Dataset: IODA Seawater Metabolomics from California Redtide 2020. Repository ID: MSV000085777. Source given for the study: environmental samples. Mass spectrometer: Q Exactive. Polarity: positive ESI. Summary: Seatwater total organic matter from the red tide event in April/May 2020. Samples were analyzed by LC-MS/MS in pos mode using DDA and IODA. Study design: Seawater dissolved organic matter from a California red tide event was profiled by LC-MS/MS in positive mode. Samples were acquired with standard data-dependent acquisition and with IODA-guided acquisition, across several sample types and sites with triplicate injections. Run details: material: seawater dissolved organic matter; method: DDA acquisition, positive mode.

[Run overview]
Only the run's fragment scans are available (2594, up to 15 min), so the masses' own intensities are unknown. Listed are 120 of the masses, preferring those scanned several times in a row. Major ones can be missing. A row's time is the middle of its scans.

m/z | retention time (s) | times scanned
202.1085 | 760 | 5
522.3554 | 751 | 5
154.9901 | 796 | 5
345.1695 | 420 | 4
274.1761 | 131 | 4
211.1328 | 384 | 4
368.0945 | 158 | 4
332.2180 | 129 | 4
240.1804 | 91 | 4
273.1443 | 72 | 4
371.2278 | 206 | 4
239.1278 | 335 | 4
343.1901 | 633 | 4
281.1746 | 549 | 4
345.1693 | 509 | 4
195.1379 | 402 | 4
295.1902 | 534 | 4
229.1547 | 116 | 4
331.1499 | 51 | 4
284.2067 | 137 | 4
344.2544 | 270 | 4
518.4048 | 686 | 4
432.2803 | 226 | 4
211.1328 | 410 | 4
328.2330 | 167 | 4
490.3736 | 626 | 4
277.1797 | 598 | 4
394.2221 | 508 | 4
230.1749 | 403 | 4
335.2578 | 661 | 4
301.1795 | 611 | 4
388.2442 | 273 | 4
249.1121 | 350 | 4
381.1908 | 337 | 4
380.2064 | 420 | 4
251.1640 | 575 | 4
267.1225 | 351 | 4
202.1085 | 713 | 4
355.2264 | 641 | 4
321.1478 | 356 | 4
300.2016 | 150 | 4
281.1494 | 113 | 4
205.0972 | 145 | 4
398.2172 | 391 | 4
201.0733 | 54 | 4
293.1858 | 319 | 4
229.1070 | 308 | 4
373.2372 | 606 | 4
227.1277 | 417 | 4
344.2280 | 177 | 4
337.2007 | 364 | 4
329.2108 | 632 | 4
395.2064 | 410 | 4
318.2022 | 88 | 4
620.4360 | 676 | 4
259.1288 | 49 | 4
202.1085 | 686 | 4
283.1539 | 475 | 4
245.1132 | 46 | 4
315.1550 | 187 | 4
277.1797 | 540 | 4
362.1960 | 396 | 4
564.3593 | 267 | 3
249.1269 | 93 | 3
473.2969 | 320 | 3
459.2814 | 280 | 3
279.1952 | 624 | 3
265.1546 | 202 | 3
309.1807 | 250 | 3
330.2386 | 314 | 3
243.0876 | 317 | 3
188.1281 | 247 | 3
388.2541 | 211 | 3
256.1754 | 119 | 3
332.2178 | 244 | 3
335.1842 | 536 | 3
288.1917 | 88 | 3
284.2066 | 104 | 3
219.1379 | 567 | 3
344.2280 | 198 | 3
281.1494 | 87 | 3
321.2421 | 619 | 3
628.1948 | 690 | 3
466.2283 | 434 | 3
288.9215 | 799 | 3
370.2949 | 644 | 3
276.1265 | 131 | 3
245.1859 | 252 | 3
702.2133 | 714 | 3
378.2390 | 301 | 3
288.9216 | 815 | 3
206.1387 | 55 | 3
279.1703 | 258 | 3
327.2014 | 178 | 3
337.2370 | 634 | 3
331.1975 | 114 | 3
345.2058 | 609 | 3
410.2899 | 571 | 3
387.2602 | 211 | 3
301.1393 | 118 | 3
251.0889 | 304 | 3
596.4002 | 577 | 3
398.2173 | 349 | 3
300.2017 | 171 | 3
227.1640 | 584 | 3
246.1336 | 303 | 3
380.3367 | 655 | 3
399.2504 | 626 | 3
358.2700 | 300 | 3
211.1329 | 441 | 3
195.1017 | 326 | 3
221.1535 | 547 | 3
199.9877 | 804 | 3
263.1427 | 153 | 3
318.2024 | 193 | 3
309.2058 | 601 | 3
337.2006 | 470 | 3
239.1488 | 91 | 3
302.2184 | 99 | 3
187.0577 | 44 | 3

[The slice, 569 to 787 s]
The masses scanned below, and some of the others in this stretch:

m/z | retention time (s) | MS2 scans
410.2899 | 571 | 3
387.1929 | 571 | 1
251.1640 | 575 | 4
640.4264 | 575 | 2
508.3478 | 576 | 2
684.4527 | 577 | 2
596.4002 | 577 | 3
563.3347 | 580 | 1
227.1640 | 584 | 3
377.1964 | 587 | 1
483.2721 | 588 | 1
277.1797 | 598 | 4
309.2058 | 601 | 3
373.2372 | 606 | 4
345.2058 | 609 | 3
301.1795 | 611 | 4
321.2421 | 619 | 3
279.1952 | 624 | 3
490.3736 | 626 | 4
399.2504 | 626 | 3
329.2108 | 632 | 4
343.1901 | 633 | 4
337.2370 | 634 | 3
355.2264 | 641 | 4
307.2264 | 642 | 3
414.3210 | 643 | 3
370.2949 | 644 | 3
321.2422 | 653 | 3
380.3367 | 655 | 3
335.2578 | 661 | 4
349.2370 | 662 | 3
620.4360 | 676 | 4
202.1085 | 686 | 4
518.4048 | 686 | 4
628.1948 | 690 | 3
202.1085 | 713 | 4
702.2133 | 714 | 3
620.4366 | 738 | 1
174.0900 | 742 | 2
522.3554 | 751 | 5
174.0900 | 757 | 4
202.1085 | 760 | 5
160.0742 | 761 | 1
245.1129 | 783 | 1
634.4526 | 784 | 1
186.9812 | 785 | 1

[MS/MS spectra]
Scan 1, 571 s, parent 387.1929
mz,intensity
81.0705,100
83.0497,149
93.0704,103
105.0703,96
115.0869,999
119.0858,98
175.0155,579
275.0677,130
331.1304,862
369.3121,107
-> Mass differences fit C4H8 to 331.1304. Small ions: 119.0858 C9H11+, 115.0869 C5H11N2O+, 93.0704 C7H9+, 83.0497 C5H7O+, 81.0705 C6H9+.

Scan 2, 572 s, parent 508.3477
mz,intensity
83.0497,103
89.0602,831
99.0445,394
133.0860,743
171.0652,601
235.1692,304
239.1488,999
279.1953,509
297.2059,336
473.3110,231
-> Mass differences fit H2O + NH3 to 473.3110. Assigned ions: 239.1488 C10H23O6+, 89.0602 C4H9O2+. Likely formula C25H46O9 ([M+NH4]+, ion C25H50NO9+).

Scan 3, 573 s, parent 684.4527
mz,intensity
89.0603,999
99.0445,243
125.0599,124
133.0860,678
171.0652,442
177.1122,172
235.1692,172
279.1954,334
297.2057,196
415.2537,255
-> Assigned product ions: 415.2537 C18H39O10+, 279.1954 C17H27O3+, 171.0652 C8H11O4+, 89.0603 C4H9O2+. Tentative composition C33H66NO13+.

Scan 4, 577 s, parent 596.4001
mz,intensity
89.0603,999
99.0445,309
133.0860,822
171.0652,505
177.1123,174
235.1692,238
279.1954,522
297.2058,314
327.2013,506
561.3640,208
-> Mass differences fit H2O + NH3 to 561.3640. Assigned product ions: 327.2013 C14H31O8+, 297.2058 C17H29O4+, 279.1954 C17H27O3+, 171.0652 C8H11O4+, 99.0445 C5H7O2+, 89.0603 C4H9O2+. Likely formula C29H54O11 ([M+NH4]+, ion C29H58NO11+).

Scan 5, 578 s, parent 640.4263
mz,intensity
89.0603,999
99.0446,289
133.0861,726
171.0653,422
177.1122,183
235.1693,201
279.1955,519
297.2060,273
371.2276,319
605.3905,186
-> Mass differences fit H2O + NH3 to 605.3905. Peaks explained: 279.1955 C17H27O3+, 89.0603 C4H9O2+. Likely formula C31H58O12 ([M+NH4]+, ion C31H62NO12+).

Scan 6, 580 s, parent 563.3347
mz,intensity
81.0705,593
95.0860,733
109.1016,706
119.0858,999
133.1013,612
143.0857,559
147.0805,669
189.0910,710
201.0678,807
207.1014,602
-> Small ions: 143.0857 C11H11+, 119.0858 C9H11+, 109.1016 C8H13+, 95.0860 C7H11+. Ranked ion formulas (unconfirmed): C28H52O9P+ 0.17.

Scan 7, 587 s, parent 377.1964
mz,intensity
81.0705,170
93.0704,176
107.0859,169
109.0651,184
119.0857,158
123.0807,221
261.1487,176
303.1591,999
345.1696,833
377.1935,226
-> Assigned product ions: 345.1696 C20H25O5+, 303.1591 C18H23O4+, 261.1487 C16H21O3+, 109.0651 C7H9O+, 93.0704 C7H9+, 81.0705 C6H9+. Likely formula C21H28O6 ([M+H]+, ion C21H29O6+).

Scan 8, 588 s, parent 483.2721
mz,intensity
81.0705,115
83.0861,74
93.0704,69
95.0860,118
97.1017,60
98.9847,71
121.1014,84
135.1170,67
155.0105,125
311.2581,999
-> Assigned product ions: 311.2581 C19H35O3+, 155.0105 C3H8O5P+, 95.0860 C7H11+. Likely formula C22H43O9P ([M+H]+, ion C22H44O9P+). Likely class: Glycerophospholipids.

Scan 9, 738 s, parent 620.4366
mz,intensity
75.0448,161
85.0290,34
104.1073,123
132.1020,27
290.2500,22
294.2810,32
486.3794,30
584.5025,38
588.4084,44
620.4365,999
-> Small ions: 132.1020 C6H14NO2+, 104.1073 C5H14NO+, 85.0290 C4H5O2+. Commonly read as 104.1073 (choline), though other structures fit.

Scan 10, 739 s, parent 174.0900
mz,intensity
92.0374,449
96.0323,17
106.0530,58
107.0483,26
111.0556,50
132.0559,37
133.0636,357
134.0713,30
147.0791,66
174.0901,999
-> Mass differences fit HCN to 147.0791. Small ions: 134.0713 C7H8N3+, 132.0559 C7H6N3+.

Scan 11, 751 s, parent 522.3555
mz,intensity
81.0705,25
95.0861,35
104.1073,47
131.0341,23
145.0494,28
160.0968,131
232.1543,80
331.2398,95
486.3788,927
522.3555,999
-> Mass differences fit HCl to 486.3788. Small ions: 160.0968 C7H14NO3+, 104.1073 C5H14NO+.

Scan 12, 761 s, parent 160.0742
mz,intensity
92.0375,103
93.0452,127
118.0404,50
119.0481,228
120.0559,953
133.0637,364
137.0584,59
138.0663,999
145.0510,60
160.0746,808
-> Mass differences fit HCN to 133.0637. Small ions: 145.0510 C7H5N4+, 120.0559 C6H6N3+, 93.0452 C5H5N2+.

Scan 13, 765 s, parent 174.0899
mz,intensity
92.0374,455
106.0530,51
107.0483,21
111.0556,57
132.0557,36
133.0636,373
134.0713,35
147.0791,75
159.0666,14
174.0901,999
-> Mass differences fit HCN to 147.0791. Small ions: 134.0713 C7H8N3+, 132.0557 C7H6N3+.

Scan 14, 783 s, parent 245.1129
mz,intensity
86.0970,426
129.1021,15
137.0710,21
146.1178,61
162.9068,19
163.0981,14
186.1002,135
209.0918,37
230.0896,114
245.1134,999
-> Assigned ions: 209.0918 C10H13N2O3+, 146.1178 C7H16NO2+, 86.0970 C5H12N+. Likely palythine, COC1C(=N)CC(O)(CO)CC1=NCC(=O)O (C10H16N2O5, [M+H]+). Likely class: Carboxylic acids and derivatives.
Ranked candidates for C10H16N2O5 [M+H]+:
- palythine, COC1C(=N)CC(O)(CO)CC1=NCC(=O)O 0.85
- none of these 0.15

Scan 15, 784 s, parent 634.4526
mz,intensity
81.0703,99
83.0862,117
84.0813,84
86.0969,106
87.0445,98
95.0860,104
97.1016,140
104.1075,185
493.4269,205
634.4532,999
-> Tentative composition C33H64NO10+. This spectrum alone may not be enough to confirm it.

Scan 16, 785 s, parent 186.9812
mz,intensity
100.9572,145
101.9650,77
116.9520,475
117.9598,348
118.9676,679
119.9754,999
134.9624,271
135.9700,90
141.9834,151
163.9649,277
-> Likely inorganic or metal-containing ion.

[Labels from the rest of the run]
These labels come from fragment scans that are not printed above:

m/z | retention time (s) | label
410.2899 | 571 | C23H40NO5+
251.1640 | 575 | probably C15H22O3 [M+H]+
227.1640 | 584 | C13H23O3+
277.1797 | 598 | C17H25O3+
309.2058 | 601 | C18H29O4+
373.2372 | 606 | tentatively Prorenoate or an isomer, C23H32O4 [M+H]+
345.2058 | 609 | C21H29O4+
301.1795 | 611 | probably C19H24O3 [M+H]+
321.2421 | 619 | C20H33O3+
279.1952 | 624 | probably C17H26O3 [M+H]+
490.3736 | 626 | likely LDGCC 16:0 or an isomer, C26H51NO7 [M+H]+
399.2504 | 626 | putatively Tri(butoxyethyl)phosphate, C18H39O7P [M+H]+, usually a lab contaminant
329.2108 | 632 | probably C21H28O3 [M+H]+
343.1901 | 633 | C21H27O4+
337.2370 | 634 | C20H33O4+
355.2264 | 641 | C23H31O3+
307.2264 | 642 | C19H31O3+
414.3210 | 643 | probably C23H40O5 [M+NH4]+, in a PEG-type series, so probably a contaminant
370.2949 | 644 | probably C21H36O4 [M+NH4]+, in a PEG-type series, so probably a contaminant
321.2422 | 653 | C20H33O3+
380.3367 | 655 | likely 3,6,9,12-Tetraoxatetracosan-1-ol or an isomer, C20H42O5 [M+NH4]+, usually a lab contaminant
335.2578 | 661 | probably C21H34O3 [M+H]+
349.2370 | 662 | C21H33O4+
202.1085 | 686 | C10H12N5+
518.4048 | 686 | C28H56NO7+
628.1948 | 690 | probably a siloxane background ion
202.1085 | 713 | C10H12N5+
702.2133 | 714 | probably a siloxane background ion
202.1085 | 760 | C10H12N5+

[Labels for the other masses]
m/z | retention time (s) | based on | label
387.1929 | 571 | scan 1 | unlabelled
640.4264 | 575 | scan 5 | probably C31H58O12 [M+NH4]+, in a PEG-type series, so probably a contaminant
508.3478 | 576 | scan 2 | probably C25H46O9 [M+NH4]+, in a PEG-type series, so probably a contaminant
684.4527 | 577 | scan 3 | tentatively C33H66NO13+, in a PEG-type series, so probably a contaminant
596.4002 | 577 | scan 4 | probably C29H54O11 [M+NH4]+, in a PEG-type series, so probably a contaminant
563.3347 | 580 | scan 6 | unlabelled
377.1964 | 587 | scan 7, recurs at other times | probably C21H28O6 [M+H]+ (perhaps background, or a peak's tail)
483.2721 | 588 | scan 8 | probably C22H43O9P [M+H]+
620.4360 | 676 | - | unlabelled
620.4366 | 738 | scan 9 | unlabelled
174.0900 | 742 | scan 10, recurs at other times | unlabelled (perhaps background, or a peak's tail)
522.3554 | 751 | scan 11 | unlabelled
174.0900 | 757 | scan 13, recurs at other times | unlabelled (perhaps background, or a peak's tail)
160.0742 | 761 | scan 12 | unlabelled
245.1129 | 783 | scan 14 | likely palythine, C10H16N2O5 [M+H]+
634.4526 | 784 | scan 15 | tentatively C33H64NO10+
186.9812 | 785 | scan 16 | probably an inorganic or metal-containing ion